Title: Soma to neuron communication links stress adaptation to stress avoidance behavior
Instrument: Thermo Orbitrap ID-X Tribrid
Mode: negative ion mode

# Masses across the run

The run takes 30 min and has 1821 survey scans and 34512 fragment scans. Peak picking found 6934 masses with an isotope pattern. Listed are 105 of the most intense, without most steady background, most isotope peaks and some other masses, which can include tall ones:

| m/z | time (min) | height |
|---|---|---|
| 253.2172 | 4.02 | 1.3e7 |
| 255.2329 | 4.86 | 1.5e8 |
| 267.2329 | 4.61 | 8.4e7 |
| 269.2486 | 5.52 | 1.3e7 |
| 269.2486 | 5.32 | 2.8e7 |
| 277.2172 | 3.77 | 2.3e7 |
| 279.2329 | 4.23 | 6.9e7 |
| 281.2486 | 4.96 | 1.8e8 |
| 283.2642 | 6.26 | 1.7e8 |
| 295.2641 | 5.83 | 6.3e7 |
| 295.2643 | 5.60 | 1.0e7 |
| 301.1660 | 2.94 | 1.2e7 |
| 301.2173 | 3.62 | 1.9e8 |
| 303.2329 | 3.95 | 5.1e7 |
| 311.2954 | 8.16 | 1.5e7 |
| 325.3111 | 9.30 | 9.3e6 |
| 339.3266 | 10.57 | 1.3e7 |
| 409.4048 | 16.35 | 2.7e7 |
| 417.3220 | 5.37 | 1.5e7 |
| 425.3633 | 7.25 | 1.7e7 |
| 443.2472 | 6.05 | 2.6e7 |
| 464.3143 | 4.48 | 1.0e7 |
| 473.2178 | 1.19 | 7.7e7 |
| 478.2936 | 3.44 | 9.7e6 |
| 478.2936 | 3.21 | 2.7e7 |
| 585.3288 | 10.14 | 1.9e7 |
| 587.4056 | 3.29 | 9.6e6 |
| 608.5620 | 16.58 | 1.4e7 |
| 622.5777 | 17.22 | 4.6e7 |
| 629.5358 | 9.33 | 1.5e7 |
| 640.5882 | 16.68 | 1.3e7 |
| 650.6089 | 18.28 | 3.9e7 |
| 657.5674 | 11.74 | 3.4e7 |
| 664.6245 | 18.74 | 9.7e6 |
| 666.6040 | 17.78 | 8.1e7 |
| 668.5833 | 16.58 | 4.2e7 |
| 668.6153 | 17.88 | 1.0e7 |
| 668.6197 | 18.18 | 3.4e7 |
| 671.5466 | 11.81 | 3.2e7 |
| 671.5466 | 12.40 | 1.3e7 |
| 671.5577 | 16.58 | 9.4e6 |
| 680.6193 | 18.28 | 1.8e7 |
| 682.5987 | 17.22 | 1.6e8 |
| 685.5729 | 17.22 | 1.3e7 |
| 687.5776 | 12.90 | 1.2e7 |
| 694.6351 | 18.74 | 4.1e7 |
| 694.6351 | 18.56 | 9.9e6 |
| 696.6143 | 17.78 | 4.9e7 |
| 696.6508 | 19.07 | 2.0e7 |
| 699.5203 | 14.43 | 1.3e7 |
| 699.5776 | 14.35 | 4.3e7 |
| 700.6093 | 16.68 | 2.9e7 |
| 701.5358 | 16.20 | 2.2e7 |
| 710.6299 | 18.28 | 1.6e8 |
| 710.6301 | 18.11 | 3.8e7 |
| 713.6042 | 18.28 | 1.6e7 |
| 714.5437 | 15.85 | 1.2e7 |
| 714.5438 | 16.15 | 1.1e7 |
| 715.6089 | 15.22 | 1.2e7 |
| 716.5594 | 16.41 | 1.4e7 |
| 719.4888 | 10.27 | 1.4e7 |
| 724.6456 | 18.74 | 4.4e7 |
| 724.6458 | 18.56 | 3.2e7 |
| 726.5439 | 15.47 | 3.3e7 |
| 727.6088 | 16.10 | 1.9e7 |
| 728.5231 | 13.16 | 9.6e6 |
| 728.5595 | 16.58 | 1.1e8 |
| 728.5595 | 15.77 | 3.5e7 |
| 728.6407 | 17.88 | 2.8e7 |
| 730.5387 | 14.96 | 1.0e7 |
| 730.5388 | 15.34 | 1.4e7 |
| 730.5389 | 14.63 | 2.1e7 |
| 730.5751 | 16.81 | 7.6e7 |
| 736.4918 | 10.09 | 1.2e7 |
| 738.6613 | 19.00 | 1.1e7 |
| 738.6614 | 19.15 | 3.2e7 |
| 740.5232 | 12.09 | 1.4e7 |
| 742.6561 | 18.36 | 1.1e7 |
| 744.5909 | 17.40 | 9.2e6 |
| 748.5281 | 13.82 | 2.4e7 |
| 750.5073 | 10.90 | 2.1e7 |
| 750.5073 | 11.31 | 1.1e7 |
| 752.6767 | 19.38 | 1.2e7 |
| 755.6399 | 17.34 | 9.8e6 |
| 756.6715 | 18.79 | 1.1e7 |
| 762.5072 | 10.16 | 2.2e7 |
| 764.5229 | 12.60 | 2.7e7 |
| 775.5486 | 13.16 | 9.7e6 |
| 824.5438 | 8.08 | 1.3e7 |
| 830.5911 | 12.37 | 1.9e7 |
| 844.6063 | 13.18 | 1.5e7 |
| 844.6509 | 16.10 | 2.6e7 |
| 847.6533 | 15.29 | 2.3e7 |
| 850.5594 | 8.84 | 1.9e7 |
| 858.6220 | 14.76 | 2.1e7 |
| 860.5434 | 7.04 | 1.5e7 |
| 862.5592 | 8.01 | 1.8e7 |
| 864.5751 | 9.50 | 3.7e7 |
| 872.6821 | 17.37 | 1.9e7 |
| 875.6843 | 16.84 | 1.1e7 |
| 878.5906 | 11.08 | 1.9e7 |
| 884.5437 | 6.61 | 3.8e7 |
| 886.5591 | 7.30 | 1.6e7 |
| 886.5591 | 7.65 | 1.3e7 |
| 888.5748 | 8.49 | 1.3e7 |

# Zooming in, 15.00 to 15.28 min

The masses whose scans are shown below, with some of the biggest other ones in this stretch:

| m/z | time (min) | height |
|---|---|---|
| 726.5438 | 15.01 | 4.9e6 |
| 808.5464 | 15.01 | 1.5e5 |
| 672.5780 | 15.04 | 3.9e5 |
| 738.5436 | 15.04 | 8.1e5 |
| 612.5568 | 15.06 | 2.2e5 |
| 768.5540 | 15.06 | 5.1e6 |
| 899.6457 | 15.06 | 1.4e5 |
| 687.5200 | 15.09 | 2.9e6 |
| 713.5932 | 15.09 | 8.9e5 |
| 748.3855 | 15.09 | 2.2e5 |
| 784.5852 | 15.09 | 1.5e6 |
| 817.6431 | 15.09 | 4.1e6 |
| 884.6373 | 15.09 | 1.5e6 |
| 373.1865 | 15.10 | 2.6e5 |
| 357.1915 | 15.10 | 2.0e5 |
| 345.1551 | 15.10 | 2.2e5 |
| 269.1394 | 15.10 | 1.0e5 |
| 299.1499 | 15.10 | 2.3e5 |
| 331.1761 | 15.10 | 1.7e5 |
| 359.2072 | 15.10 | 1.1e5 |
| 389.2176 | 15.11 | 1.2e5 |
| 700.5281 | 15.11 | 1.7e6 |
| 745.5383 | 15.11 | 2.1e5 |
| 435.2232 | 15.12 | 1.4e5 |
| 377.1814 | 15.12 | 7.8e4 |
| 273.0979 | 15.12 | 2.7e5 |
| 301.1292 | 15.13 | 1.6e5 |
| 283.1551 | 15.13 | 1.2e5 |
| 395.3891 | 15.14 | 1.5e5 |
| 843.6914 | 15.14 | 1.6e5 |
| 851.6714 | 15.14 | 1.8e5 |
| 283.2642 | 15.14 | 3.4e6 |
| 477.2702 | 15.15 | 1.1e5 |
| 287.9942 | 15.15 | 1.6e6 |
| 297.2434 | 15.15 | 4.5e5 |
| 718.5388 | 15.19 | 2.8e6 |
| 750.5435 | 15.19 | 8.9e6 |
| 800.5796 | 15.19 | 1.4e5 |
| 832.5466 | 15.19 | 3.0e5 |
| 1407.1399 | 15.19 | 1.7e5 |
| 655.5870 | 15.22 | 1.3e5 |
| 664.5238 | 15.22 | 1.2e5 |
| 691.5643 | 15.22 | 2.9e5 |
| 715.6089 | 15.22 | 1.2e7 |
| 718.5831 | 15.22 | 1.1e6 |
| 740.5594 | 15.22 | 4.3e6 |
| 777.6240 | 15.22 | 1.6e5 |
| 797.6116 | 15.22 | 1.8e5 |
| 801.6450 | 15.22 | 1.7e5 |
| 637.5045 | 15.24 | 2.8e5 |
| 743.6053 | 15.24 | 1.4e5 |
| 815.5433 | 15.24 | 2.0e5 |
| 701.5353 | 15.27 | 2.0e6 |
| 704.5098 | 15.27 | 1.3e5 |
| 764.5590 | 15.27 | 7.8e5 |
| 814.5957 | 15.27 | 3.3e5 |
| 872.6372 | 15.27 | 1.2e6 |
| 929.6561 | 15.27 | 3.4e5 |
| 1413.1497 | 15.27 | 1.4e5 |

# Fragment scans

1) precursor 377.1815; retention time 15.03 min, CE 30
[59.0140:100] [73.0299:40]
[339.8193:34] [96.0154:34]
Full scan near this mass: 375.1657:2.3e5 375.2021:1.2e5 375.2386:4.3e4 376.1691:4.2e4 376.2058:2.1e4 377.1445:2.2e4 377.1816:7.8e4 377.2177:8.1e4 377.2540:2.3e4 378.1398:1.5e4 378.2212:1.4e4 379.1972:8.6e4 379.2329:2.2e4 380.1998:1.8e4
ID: Best ion formula, uncertain: C17H29O9-. The spectrum may be mixed.
Assigned peaks: 73.0299 = C3H5O2- | 59.0140 = C2H3O2-

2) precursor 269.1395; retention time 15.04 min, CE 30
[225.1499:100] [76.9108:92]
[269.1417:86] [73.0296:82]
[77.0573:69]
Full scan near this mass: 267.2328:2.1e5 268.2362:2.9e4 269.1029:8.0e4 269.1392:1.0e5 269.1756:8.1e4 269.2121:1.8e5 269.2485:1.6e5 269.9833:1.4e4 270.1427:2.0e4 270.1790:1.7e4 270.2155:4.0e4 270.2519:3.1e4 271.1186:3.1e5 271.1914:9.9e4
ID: Best ion formula, uncertain: C14H21O5-. A better scan would help confirm this. The spectrum may be mixed.
Assigned peaks: 269.1417 = C14H21O5- precursor | 225.1499 = C13H21O3- | 73.0296 = C3H5O2-

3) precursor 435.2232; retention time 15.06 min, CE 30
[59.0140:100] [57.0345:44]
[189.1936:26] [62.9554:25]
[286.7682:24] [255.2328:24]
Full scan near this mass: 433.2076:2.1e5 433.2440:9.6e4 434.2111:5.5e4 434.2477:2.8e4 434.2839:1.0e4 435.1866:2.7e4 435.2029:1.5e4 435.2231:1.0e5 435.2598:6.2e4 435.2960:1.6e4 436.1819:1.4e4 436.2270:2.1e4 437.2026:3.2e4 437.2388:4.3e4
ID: The ion is C20H35O10-. A better scan would help confirm this. The spectrum may be mixed.
Assigned peaks: 255.2328 = C16H31O2- | 59.0140 = C2H3O2- | 57.0345 = C3H5O-

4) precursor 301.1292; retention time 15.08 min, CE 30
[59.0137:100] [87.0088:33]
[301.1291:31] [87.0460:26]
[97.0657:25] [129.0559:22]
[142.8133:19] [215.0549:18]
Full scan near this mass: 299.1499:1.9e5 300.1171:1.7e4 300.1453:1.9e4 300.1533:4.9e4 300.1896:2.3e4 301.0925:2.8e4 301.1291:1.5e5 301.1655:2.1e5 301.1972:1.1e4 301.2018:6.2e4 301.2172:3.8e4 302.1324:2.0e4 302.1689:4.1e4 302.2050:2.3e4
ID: Best ion formula, uncertain: C14H21O7-. The spectrum may be mixed.
Assigned peaks: 301.1291 = C14H21O7- precursor | 129.0559 = C6H9O3- | 97.0657 = C6H9O- | 87.0460 = C4H7O2- | 87.0088 = C3H3O3- | 59.0137 = C2H3O2-

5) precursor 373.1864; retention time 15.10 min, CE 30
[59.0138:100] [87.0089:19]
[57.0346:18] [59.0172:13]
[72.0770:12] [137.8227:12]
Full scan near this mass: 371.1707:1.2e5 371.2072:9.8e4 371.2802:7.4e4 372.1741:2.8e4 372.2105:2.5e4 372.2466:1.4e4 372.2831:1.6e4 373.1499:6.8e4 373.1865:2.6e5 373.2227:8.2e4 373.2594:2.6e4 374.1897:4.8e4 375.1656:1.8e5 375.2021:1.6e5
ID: The ion is C18H29O8-.
Assigned peaks: 87.0089 = C3H3O3- | 59.0138 = C2H3O2- | 57.0346 = C3H5O-

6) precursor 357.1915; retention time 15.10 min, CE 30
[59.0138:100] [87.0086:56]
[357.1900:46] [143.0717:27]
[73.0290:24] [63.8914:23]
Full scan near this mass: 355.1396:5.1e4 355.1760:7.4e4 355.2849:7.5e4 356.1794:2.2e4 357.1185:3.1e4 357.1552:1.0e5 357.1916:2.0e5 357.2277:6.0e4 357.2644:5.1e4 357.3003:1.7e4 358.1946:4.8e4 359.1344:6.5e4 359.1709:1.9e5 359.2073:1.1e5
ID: The ion is C18H29O7-.
Assigned peaks: 357.1900 = C18H29O7- precursor | 143.0717 = C7H11O3- | 87.0086 = C3H3O3- | 73.0290 = C3H5O2- | 59.0138 = C2H3O2-

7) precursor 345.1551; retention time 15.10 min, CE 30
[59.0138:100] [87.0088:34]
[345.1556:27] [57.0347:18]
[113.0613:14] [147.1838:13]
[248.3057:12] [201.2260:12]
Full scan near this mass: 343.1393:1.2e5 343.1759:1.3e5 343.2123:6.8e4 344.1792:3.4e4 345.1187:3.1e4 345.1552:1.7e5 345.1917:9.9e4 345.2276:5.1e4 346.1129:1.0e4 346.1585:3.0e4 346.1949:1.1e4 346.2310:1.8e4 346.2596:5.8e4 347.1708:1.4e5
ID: The ion is C16H25O8-.
Assigned peaks: 345.1556 = C16H25O8- precursor | 113.0613 = C6H9O2- | 87.0088 = C3H3O3- | 59.0138 = C2H3O2- | 57.0347 = C3H5O-

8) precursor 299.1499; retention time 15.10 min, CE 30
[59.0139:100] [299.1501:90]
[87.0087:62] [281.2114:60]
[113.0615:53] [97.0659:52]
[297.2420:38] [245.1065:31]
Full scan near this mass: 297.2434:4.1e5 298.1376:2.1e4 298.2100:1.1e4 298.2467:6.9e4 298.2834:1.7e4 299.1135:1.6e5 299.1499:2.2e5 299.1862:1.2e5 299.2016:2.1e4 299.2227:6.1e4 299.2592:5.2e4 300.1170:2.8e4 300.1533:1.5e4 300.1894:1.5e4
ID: The ion is C15H23O6-.
Assigned peaks: 299.1501 = C15H23O6- precursor | 113.0615 = C6H9O2- | 97.0659 = C6H9O- | 87.0087 = C3H3O3- | 59.0139 = C2H3O2-

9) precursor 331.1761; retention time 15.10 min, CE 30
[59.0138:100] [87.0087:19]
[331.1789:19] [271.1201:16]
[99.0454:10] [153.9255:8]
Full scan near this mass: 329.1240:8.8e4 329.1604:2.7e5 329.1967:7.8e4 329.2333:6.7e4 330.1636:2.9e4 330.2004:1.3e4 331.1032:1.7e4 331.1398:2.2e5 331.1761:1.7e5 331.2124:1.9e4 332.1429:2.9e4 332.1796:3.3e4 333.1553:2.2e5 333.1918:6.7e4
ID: The ion is C16H27O7-.
Assigned peaks: 331.1789 = C16H27O7- precursor | 99.0454 = C5H7O2- | 87.0087 = C3H3O3- | 59.0138 = C2H3O2-

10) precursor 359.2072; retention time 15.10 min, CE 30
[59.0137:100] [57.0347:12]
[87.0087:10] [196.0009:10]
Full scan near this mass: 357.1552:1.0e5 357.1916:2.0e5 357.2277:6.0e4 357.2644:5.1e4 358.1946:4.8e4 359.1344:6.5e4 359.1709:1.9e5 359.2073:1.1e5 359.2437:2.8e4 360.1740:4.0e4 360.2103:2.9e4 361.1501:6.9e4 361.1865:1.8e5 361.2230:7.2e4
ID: The ion is C18H31O7-.
Assigned peaks: 87.0087 = C3H3O3- | 59.0137 = C2H3O2- | 57.0347 = C3H5O-

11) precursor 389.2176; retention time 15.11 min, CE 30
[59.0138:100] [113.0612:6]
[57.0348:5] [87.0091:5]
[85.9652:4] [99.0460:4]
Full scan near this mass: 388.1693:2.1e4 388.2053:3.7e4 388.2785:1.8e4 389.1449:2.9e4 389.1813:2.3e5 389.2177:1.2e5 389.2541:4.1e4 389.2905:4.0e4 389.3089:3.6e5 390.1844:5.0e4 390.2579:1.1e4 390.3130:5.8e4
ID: The ion is C19H33O8-.
Assigned peaks: 113.0612 = C6H9O2- | 99.0460 = C5H7O2- | 87.0091 = C3H3O3- | 59.0138 = C2H3O2- | 57.0348 = C3H5O-

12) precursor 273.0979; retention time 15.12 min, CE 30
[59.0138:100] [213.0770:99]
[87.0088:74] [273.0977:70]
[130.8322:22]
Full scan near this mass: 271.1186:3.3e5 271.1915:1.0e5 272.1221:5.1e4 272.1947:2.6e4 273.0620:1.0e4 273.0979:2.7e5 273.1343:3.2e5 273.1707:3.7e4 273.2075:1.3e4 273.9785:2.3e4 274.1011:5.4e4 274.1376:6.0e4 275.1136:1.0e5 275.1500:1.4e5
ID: The ion is C12H17O7-.
Assigned peaks: 273.0977 = C12H17O7- precursor | 213.0770 = C10H13O5- | 87.0088 = C3H3O3- | 59.0138 = C2H3O2-

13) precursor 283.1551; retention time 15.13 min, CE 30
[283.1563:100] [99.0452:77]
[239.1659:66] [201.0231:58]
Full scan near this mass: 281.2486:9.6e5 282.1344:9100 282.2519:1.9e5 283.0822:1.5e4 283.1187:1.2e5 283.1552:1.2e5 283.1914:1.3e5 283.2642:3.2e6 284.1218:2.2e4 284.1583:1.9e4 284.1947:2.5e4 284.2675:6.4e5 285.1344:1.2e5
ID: The ion is C15H23O5-.
Assigned peaks: 283.1563 = C15H23O5- precursor | 239.1659 = C14H23O3- | 99.0452 = C5H7O2-

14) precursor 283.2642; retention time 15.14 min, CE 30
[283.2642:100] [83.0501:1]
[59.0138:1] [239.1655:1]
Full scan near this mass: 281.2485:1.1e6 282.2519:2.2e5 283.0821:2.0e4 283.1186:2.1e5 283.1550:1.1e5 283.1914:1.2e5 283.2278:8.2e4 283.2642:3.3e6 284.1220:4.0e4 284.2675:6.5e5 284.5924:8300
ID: The ion is C18H35O2-. May be an in-source fragment.
Assigned peaks: 283.2642 = C18H35O2- precursor | 83.0501 = C5H7O- | 59.0138 = C2H3O2-

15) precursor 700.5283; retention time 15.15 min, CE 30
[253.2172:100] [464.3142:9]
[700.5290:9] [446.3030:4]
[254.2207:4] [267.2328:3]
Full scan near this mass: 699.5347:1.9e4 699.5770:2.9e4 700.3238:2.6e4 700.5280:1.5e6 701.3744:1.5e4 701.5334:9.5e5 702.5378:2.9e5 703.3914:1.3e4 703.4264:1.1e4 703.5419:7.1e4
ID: C39H75NO7P-; most likely C39H76NO7P as [M-H]-. No structure assigned.
Assigned peaks: 700.5290 = C39H75NO7P- precursor | 464.3142 = C23H47NO6P- | 446.3030 = C23H45NO5P- | 253.2172 = C16H29O2-

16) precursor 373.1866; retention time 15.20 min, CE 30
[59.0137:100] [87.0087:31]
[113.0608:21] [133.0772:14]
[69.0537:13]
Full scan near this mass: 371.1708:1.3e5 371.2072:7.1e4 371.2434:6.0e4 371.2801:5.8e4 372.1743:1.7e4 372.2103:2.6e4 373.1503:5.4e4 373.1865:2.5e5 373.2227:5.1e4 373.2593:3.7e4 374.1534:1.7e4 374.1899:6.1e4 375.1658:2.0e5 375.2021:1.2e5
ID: Best ion formula, uncertain: C18H29O8-.
Assigned peaks: 113.0608 = C6H9O2- | 87.0087 = C3H3O3- | 59.0137 = C2H3O2-

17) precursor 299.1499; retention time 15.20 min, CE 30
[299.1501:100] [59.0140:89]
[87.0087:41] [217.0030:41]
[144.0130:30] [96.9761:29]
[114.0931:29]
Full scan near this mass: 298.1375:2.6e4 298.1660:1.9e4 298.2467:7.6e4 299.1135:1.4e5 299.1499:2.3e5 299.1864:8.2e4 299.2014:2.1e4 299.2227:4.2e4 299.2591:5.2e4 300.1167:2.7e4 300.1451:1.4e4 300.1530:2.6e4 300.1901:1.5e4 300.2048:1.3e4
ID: The ion is C15H23O6-. A better scan would help confirm this. The spectrum may be mixed.
Assigned peaks: 299.1501 = C15H23O6- precursor | 87.0087 = C3H3O3- | 59.0140 = C2H3O2-

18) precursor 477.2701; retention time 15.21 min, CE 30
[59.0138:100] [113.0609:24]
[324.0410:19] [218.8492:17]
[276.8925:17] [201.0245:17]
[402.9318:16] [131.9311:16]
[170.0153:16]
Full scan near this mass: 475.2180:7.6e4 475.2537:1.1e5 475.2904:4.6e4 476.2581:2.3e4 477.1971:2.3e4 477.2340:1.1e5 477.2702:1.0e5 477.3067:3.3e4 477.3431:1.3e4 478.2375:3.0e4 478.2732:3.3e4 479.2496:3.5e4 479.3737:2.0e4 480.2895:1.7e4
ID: Best ion formula, uncertain: C23H41O10-. A better scan would help confirm this. The spectrum may be mixed.
Assigned peaks: 113.0609 = C6H9O2- | 59.0138 = C2H3O2-

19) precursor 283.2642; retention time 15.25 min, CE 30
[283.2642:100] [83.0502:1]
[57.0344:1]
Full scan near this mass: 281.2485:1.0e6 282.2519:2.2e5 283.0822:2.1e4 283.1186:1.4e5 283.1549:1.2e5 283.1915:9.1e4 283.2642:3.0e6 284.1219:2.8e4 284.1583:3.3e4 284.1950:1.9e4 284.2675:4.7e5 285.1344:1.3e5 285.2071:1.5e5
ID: C18H35O2-; most likely C18H36O2 as [M-H]-. No structure assigned. A better scan would help confirm this.
Assigned peaks: 283.2642 = C18H35O2- precursor | 83.0502 = C5H7O- | 57.0344 = C3H5O-

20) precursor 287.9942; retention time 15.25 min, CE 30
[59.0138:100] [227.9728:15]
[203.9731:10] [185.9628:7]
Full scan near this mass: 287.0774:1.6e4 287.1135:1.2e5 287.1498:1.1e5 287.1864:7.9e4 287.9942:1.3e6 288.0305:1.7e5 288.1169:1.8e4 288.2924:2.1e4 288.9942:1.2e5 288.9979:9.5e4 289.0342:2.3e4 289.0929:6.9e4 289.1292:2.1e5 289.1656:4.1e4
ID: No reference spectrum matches. Tentative formulas, best first: C8H8N3O5P2- 0.70. The first would be C8H9N3O5P2 as [M-H]-. Under C8H8N3O5P2-: assigned ions: 227.9728 C6H4N3O3P2-, 203.9731 C4H4N3O3P2-, 59.0138 C2H3O2-. Neutral losses: C2H4O2 to 227.9728.

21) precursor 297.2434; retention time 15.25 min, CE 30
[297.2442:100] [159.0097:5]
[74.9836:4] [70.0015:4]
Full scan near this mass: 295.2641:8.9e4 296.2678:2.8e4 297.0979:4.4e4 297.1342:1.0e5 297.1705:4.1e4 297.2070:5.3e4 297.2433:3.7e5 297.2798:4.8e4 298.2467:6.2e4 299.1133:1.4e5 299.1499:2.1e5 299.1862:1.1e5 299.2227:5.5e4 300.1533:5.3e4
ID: Best ion formula, uncertain: C18H33O3-.

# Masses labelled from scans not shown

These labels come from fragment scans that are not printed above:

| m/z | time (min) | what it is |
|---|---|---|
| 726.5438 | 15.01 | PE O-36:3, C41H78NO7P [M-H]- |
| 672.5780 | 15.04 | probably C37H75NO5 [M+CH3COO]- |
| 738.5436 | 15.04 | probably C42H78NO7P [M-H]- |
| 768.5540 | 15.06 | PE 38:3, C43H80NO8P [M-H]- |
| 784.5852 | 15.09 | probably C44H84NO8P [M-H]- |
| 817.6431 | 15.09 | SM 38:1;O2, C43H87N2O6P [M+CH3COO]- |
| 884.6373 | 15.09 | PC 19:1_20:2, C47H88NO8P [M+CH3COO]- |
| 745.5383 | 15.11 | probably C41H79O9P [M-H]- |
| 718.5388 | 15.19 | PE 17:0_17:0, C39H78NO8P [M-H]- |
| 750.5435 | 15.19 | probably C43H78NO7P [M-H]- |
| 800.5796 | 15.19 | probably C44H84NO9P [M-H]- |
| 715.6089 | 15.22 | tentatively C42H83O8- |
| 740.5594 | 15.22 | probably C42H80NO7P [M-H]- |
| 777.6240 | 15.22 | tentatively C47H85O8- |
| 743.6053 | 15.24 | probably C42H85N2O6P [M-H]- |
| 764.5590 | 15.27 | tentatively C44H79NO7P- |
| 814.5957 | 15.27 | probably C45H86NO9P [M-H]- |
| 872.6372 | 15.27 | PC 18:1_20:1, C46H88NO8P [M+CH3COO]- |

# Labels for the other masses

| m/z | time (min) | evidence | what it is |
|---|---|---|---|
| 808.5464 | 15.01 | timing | probably [M-H+CH3COONa]- of the molecule that gives 726.5438 (PE O-36:3) |
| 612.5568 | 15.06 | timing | probably [M-H]- of the molecule that gives 672.5780 (C37H75NO5) |
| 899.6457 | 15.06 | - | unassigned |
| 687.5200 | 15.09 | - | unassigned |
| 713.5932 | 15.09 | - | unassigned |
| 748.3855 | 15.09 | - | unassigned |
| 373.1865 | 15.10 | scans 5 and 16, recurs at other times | C18H29O8- (perhaps background, or a peak's tail) |
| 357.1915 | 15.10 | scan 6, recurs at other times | C18H29O7- (perhaps background, or a peak's tail) |
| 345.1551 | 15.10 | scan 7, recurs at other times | C16H25O8- (perhaps background, or a peak's tail) |
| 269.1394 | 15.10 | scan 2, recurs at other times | tentatively C14H21O5- (the spectrum may be mixed) (perhaps background, or a peak's tail) |
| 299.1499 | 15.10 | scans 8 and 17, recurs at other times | C15H23O6- (perhaps background, or a peak's tail) |
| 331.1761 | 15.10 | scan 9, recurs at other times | C16H27O7- (perhaps background, or a peak's tail) |
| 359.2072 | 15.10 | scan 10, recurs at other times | C18H31O7- (perhaps background, or a peak's tail) |
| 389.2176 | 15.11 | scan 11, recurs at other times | C19H33O8- (perhaps background, or a peak's tail) |
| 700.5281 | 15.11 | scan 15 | probably C39H76NO7P [M-H]- |
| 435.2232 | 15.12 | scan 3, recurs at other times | probably C20H35O10- (the spectrum may be mixed) (perhaps background, or a peak's tail) |
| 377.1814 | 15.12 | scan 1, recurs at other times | tentatively C17H29O9- (the spectrum may be mixed) (perhaps background, or a peak's tail) |
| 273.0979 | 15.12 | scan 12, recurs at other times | C12H17O7- (perhaps background, or a peak's tail) |
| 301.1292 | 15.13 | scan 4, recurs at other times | tentatively C14H21O7- (the spectrum may be mixed) (perhaps background, or a peak's tail) |
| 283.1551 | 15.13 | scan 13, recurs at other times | C15H23O5- (perhaps background, or a peak's tail) |
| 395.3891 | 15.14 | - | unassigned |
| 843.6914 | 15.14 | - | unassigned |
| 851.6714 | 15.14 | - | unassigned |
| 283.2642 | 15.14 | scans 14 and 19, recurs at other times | probably C18H36O2 [M-H]- (perhaps background, or a peak's tail) |
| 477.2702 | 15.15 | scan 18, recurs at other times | tentatively C23H41O10- (the spectrum may be mixed) (perhaps background, or a peak's tail) |
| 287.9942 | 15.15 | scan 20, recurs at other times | unassigned (perhaps background, or a peak's tail) |
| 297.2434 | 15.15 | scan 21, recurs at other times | tentatively C18H33O3- (perhaps background, or a peak's tail) |
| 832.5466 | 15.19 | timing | probably [M-H+CH3COONa]- of the molecule that gives 750.5435 (C43H78NO7P) |
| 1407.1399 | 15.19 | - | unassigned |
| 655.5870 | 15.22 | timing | probably [M-H]- of the molecule that gives 715.6089 (tentatively C40H80O6) |
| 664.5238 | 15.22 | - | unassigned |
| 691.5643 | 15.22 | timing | probably [M+Cl]- of the molecule that gives 715.6089 (tentatively C40H80O6) |
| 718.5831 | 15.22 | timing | probably [M+NO3]- of the molecule that gives 715.6089 (tentatively C40H80O6) |
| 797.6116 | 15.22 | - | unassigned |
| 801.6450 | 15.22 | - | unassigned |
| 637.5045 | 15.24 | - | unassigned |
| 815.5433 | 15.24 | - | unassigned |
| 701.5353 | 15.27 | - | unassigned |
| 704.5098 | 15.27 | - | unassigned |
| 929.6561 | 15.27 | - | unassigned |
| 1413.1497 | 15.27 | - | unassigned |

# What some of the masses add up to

- At 15.01 min, 2 masses probably come from one molecule, PE O-36:3 (C41H78NO7P): 726.5438 [M-H]- and 808.5464 [M-H+CH3COONa]-.
- At 15.04 min, 2 masses probably come from one molecule, C37H75NO5: 672.5780 [M+CH3COO]- and 612.5568 [M-H]-.
- At 15.19 min, 2 masses probably come from one molecule, C43H78NO7P: 750.5435 [M-H]- and 832.5466 [M-H+CH3COONa]-.
- At 15.22 min, 4 masses probably come from one molecule, C40H80O6: 715.6089 [M+CH3COO]-, 655.5870 [M-H]-, 691.5643 [M+Cl]- and 718.5831 [M+NO3]-.